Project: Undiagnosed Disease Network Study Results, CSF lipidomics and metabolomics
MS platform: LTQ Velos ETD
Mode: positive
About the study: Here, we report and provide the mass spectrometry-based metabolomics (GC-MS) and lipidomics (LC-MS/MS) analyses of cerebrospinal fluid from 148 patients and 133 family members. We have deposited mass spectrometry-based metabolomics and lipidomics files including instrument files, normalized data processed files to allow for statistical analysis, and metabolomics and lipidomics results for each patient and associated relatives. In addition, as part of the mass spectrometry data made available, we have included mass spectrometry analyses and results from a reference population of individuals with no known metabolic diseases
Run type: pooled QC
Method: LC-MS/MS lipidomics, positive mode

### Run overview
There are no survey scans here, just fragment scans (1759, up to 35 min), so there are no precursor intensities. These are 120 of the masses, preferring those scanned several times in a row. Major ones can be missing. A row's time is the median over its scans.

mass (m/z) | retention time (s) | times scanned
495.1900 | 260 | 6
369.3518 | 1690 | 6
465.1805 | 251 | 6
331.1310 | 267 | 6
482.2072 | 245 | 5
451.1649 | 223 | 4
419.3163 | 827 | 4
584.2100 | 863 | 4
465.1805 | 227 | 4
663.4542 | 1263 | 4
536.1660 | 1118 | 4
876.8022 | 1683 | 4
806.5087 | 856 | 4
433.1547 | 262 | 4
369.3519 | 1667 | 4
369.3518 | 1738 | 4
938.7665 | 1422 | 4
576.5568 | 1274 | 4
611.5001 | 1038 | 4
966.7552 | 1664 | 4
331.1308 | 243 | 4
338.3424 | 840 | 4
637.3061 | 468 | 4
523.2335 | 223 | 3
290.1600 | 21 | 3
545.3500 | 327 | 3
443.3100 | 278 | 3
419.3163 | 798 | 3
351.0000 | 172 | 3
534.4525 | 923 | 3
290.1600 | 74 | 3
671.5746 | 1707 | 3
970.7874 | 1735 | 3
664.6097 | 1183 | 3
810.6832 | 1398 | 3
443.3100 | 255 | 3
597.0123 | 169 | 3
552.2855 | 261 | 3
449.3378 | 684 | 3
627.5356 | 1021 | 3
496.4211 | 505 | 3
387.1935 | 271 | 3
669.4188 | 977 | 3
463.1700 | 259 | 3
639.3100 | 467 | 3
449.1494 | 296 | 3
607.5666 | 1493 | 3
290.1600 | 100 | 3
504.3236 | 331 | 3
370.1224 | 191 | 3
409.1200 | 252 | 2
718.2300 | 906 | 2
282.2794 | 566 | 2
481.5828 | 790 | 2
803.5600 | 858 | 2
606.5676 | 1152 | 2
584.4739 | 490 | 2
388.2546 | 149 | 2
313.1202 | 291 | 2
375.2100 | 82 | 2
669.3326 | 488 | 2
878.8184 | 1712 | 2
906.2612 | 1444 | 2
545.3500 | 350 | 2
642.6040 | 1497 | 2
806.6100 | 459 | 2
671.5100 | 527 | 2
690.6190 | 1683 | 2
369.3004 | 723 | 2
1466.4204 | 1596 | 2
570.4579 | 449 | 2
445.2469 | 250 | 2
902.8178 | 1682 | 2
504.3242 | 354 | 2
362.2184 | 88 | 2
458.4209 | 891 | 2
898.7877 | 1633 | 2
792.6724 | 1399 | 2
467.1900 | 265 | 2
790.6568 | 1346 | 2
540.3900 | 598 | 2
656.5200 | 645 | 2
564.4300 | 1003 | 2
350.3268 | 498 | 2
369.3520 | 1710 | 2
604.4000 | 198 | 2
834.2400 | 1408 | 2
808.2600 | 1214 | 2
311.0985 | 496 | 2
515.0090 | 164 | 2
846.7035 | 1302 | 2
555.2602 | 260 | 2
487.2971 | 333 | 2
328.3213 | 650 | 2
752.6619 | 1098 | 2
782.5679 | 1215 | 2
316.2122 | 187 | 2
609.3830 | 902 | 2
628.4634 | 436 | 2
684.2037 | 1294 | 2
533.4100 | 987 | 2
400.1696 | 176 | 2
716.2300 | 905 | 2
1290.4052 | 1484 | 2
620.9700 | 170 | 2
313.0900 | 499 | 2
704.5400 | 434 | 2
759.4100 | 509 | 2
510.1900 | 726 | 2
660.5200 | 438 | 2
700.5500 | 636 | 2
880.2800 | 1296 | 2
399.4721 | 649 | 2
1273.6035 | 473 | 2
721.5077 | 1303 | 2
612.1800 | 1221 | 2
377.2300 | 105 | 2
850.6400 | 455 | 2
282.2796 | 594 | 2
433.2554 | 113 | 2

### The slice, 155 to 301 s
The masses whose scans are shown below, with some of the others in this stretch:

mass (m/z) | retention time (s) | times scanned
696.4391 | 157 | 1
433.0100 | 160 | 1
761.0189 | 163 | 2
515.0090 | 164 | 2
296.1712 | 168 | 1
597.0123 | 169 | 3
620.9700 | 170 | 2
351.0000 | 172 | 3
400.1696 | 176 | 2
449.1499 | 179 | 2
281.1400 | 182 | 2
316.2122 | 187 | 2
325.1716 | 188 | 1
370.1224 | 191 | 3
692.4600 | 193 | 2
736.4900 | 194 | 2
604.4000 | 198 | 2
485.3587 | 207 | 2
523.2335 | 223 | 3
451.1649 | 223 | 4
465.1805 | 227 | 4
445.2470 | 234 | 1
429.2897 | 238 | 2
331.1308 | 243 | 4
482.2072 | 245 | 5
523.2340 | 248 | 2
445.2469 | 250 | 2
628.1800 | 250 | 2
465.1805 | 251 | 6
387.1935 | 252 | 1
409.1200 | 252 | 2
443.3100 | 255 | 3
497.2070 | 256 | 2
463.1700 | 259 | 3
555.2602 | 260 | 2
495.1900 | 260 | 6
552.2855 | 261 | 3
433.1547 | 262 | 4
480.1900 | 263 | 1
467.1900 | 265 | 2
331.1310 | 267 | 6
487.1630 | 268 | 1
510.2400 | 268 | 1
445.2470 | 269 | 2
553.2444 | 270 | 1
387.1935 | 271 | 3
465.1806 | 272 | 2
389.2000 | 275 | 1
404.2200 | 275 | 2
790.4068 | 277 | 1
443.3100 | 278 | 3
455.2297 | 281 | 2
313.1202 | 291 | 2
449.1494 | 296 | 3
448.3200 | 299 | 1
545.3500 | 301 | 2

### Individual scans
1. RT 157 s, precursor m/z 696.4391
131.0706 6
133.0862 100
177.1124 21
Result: Tentatively HO-PEG15-OH, OCCOCCOCCOCCOCCOCCOCCOCCOCCOCCOCCOCCOCCOCCOCCO (C30H62O16, [M+NH4]+). Likely class: Organooxygen compounds.
Peak formulas, by exact mass: 131.0706 C6H11O3+; 133.0862 C6H13O3+; 177.1124 C8H17O4+
Structure candidates for C30H62O16 [M+NH4]+, most likely first: HO-PEG15-OH, OCCOCCOCCOCCOCCOCCOCCOCCOCCOCCOCCOCCOCCOCCOCCO, p=61%; something else, p=39%

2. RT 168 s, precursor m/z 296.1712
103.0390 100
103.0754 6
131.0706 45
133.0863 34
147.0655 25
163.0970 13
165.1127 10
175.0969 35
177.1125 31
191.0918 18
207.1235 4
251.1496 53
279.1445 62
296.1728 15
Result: Tentatively 1,4,7,10,13,16-hexaoxacyclooctadecan-2-one, O=C1COCCOCCOCCOCCOCCO1 (C12H22O7, [M+NH4]+).
Peak formulas, by exact mass: 103.0390 C4H7O3+; 103.0754 C5H11O2+; 131.0706 C6H11O3+; 133.0863 C6H13O3+; 147.0655 C6H11O4+; 163.0970 C7H15O4+; 165.1127 C7H17O4+; 175.0969 C8H15O4+; 177.1125 C8H17O4+; 191.0918 C8H15O5+; 207.1235 C9H19O5+ (loss of C3H7NO2); 251.1496 C11H23O6+ (loss of CH3NO); 279.1445 C12H23O7+ (loss of NH3); 296.1728 C12H26NO7+ precursor
Structure candidates for C12H22O7 [M+NH4]+, most likely first: 1,4,7,10,13,16-hexaoxacyclooctadecan-2-one, O=C1COCCOCCOCCOCCOCCO1, p=52%; 2-(1,4,7,10,13-pentaoxacyclopentadec-2-yl)acetic acid, O=C(O)CC1COCCOCCOCCOCCO1, p=6%; something else, p=42%

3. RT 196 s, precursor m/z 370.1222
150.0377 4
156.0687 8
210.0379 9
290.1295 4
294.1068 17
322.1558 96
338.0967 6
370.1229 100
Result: Best formula C19H19N3O3S as [M+H]+; not identified further.
Peak formulas, by exact mass: 150.0377 C8H8NS+; 210.0379 C13H8NS+; 290.1295 C18H16N3O+ (loss of CH4O2S); 294.1068 C17H16N3S+ (loss of C2H4O3); 322.1558 C19H20N3O2+ (loss of OS); 338.0967 C18H16N3O2S+ (loss of CH4O); 370.1229 C19H20N3O3S+ precursor

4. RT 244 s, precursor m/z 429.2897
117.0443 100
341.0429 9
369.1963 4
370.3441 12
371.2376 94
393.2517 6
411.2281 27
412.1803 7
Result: Fragments with one fitting formula: 117.0443 C7H5N2+. Tentative formulas, best first: C29H37N2O+, score 0.11.

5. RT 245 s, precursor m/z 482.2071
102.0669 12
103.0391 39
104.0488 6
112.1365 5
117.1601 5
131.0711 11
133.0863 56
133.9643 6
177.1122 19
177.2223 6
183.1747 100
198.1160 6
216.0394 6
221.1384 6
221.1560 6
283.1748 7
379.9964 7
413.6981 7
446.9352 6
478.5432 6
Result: Fragments with one fitting formula: 133.0863 C6H13O3+, 131.0711 C6H11O3+, 103.0391 C4H7O3+. Possible markers: 133.0863 (polyethylene glycol unit).

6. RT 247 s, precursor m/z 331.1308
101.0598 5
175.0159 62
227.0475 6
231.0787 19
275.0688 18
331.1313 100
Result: Tentative composition C15H24O6P+.
Peak formulas, by exact mass: 101.0598 C5H9O2+; 175.0159 C6H8O4P+; 227.0475 C10H12O4P+; 231.0787 C10H16O4P+; 275.0688 C11H16O6P+ (loss of C4H8); 331.1313 C15H24O6P+ precursor
Structure candidates for C15H23O6P [M+H]+, most likely first: CCCCOP(=O)(OCC1(CO)COC1)Oc1ccccc1 (in silico), p=15%; something else, p=85%

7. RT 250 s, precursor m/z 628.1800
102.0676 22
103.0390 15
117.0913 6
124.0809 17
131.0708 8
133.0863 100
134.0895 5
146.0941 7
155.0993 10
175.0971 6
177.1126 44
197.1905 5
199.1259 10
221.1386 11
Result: Fragments with one fitting formula: 133.0863 C6H13O3+, 131.0708 C6H11O3+, 117.0913 C6H13O2+, 103.0390 C4H7O3+. Possible markers: 133.0863 (polyethylene glycol unit).

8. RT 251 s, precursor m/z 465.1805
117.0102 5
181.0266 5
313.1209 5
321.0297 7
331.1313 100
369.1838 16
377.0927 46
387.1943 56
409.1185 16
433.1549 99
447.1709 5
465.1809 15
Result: Mass differences fit CH4O to 433.1549, C4H8 to 409.1185. Tentative formulas, best first: C20H35O8P2+, score 0.66. If right, neutral C20H34O8P2, [M+H]+. Under C20H35O8P2+: fragment formulas: 447.1709 C20H33O7P2+, 433.1549 C19H31O7P2+, 409.1185 C16H27O8P2+, 377.0927 C15H23O7P2+, 369.1838 C19H30O5P+, 321.0297 C11H15O7P2+, 313.1209 C15H22O5P+, 181.0266 C5H10O5P+.

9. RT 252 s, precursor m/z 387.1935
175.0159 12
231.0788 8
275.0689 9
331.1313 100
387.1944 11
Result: Mass differences fit C4H8 to 331.1313. Tentative formulas, best first: C19H32O6P+, score 0.58; C24H28NaO3+, score 0.09. Under C19H32O6P+: fragments: 331.1313 C15H24O6P+, 275.0689 C11H16O6P+, 231.0788 C10H16O4P+, 175.0159 C6H8O4P+.

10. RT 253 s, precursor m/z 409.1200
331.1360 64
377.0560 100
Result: Likely metal adduct ion. This scan alone may not settle the call.

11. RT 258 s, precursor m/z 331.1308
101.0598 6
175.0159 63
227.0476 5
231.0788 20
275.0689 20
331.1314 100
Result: Tentative composition C15H24O6P+.
Peak formulas, by exact mass: 101.0598 C5H9O2+; 175.0159 C6H8O4P+; 227.0476 C10H12O4P+; 231.0788 C10H16O4P+; 275.0689 C11H16O6P+ (loss of C4H8); 331.1314 C15H24O6P+ precursor
Structure candidates for C15H23O6P [M+H]+, most likely first: CCCCOP(=O)(OCC1(CO)COC1)Oc1ccccc1 (in silico), p=15%; something else, p=85%

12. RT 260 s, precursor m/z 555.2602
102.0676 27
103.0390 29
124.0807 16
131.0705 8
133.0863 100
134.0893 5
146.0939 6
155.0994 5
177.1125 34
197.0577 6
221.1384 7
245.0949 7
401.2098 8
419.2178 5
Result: Fragments with one fitting formula: 133.0863 C6H13O3+, 131.0705 C6H11O3+, 103.0390 C4H7O3+. Possible markers: 133.0863 (polyethylene glycol unit).

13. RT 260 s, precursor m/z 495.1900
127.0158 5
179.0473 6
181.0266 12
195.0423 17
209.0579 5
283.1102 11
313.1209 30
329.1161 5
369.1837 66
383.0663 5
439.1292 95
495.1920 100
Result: Tentative formulas, best first: C21H37O9P2+, score 0.14.

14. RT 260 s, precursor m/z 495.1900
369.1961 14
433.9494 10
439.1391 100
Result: Tentative formulas, best first: C28H28N2NaO5+, score 0.15.

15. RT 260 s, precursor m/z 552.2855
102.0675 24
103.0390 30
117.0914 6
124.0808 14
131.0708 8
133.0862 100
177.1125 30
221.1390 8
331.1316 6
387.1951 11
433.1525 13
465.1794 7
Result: Fragments with one fitting formula: 133.0862 C6H13O3+, 131.0708 C6H11O3+, 117.0914 C6H13O2+, 103.0390 C4H7O3+. Possible markers: 133.0862 (polyethylene glycol unit).

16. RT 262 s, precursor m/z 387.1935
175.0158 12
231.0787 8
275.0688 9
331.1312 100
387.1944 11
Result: Mass differences fit C4H8 to 331.1312. Tentative formulas, best first: C19H32O6P+, score 0.58; C24H28NaO3+, score 0.09. Under C19H32O6P+: assigned product ions: 331.1312 C15H24O6P+, 275.0688 C11H16O6P+, 231.0787 C10H16O4P+, 175.0158 C6H8O4P+.

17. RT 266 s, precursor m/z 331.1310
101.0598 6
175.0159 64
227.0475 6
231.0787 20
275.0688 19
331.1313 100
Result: Tentative composition C15H24O6P+.
Peak formulas, by exact mass: 101.0598 C5H9O2+; 175.0159 C6H8O4P+; 227.0475 C10H12O4P+; 231.0787 C10H16O4P+; 275.0688 C11H16O6P+ (loss of C4H8); 331.1313 C15H24O6P+ precursor
Structure candidates for C15H23O6P [M+H]+, most likely first: CCCCOP(=O)(OCC1(CO)COC1)Oc1ccccc1 (in silico), p=15%; something else, p=85%

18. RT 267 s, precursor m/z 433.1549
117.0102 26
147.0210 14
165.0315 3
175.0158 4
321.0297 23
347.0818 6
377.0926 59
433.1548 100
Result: Tentative composition C19H31O7P2+.
Peak formulas, by exact mass: 147.0210 C5H8O3P+; 165.0315 C5H10O4P+; 175.0158 C6H8O4P+; 321.0297 C11H15O7P2+; 347.0818 C14H21O6P2+ (loss of C5H10O); 377.0926 C15H23O7P2+ (loss of C4H8); 433.1548 C19H31O7P2+ precursor
Structure candidates for C19H30O7P2 [M+H]+, most likely first: CC(C)(C)c1ccc(OP2(=O)OCC3(COP(=O)(O)C3)CO2)c(C(C)(C)C)c1 (in silico), p=16%; something else, p=84%

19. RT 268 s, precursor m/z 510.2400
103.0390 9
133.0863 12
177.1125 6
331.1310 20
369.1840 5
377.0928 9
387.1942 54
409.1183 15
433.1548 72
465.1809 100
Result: Fragments with one fitting formula: 133.0863 C6H13O3+, 103.0390 C4H7O3+. Tentative formulas, best first: C31H32N3O4+, score 0.21.

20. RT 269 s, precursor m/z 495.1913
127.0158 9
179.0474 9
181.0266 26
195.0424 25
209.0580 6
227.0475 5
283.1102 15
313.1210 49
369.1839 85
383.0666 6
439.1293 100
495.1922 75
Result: Mass differences fit C4H8 to 439.1293. Tentative formulas, best first: C21H37O9P2+, score 0.83. If right, neutral C21H36O9P2, [M+H]+. Under C21H37O9P2+: assigned product ions: 439.1293 C17H29O9P2+, 383.0666 C13H21O9P2+, 369.1839 C19H30O5P+, 313.1210 C15H22O5P+, 283.1102 C14H20O4P+, 227.0475 C10H12O4P+, 209.0580 C7H14O5P+, 195.0424 C6H12O5P+, 181.0266 C5H10O5P+, 179.0474 C6H12O4P+, 127.0158 C2H8O4P+.

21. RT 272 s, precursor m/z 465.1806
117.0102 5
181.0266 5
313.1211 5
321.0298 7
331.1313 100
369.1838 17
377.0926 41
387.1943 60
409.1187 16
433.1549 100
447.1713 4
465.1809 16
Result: Mass differences fit CH4O to 433.1549, C4H8 to 409.1187. Tentative formulas, best first: C20H35O8P2+, score 0.66. If right, neutral C20H34O8P2, [M+H]+. Under C20H35O8P2+: assigned ions: 447.1713 C20H33O7P2+, 433.1549 C19H31O7P2+, 409.1187 C16H27O8P2+, 377.0926 C15H23O7P2+, 369.1838 C19H30O5P+, 321.0298 C11H15O7P2+, 313.1211 C15H22O5P+, 181.0266 C5H10O5P+.

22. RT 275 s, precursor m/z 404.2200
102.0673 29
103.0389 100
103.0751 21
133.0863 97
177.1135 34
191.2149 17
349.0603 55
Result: Tentative composition C22H26N7O+. This scan alone may not settle the call. Much of the strong signal is not assigned to this ion.

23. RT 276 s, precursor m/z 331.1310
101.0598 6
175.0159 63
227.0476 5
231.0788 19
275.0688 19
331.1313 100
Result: Tentative composition C15H24O6P+.
Peak formulas, by exact mass: 101.0598 C5H9O2+; 175.0159 C6H8O4P+; 227.0476 C10H12O4P+; 231.0788 C10H16O4P+; 275.0688 C11H16O6P+ (loss of C4H8); 331.1313 C15H24O6P+ precursor
Structure candidates for C15H23O6P [M+H]+, most likely first: CCCCOP(=O)(OCC1(CO)COC1)Oc1ccccc1 (in silico), p=15%; something else, p=85%

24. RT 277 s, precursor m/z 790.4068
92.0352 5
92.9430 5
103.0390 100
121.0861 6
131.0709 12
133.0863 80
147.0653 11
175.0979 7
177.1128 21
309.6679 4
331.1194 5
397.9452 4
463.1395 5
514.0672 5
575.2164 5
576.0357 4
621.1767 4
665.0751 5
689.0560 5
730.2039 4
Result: Fragments with one fitting formula: 133.0863 C6H13O3+, 131.0709 C6H11O3+, 121.0861 C5H13O3+, 103.0390 C4H7O3+. Possible markers: 133.0863 (polyethylene glycol unit).

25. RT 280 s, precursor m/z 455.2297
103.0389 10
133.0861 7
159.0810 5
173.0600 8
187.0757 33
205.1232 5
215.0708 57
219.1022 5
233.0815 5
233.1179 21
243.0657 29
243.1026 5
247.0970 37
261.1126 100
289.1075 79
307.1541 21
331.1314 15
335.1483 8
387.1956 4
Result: Tentative formulas, best first: C24H31N4O5+, score 0.63. If right, neutral C24H30N4O5, [M+H]+. Under C24H31N4O5+: fragments: 307.1541 C17H23O5+, 289.1075 C16H17O5+, 261.1126 C15H17O4+, 247.0970 C14H15O4+, 243.1026 C15H15O3+, 243.0657 C14H11O4+, 233.1179 C14H17O3+, 233.0815 C13H13O4+, 219.1022 C13H15O3+, 215.0708 C13H11O3+, 205.1232 C13H17O2+, 187.0757 C12H11O2+, 173.0600 C11H9O2+, 159.0810 C11H11O+, 103.0389 C4H7O3+.

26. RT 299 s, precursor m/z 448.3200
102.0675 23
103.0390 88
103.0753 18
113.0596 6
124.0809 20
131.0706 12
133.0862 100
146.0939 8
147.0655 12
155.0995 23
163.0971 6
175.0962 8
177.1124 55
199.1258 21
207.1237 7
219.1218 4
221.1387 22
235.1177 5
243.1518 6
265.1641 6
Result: Fragments with one fitting formula: 163.0971 C7H15O4+, 147.0655 C6H11O4+, 133.0862 C6H13O3+, 131.0706 C6H11O3+, 113.0596 C6H9O2+, 103.0753 C5H11O2+, 103.0390 C4H7O3+. Possible markers: 133.0862 (polyethylene glycol unit).

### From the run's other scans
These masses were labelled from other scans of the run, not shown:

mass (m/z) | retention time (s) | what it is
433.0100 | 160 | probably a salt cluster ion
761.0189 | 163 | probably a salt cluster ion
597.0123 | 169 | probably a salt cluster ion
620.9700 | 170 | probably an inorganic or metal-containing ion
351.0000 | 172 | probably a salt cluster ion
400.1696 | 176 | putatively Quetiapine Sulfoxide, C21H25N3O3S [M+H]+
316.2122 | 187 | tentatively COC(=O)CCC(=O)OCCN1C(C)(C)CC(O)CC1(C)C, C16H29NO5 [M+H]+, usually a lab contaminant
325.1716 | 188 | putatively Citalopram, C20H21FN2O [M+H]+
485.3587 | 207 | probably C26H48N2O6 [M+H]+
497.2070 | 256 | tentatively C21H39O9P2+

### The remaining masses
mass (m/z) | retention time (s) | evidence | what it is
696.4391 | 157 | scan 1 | tentatively HO-PEG15-OH, C30H62O16 [M+NH4]+, usually a lab contaminant
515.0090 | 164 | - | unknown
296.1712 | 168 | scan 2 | tentatively 1,4,7,10,13,16-hexaoxacyclooctadecan-2-one, C12H22O7 [M+NH4]+, usually a lab contaminant
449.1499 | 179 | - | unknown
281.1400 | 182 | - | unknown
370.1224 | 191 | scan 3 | probably C19H19N3O3S [M+H]+
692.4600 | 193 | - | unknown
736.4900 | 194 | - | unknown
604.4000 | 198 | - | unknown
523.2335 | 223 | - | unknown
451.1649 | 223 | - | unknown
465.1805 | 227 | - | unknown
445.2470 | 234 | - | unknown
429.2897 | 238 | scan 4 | unknown
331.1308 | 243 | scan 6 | tentatively C15H24O6P+
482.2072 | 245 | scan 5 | unknown
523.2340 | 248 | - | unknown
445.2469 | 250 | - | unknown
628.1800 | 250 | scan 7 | unknown
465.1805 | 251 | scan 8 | unknown
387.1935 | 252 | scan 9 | unknown
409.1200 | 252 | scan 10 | probably a metal adduct ion
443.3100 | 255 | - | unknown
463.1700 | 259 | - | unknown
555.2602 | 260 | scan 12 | unknown
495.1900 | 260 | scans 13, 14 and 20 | unknown
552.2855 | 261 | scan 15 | unknown
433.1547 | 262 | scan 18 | tentatively C19H31O7P2+
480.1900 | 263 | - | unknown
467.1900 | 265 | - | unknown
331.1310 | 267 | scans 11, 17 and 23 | tentatively C15H24O6P+
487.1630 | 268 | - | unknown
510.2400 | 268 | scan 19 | unknown
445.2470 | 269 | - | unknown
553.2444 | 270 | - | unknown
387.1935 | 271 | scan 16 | unknown
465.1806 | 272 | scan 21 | unknown
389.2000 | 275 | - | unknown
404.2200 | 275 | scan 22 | tentatively C22H26N7O+ (the spectrum may be mixed)
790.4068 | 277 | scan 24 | unknown
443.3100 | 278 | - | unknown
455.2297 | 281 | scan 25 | unknown
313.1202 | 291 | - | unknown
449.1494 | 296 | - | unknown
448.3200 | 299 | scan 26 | unknown
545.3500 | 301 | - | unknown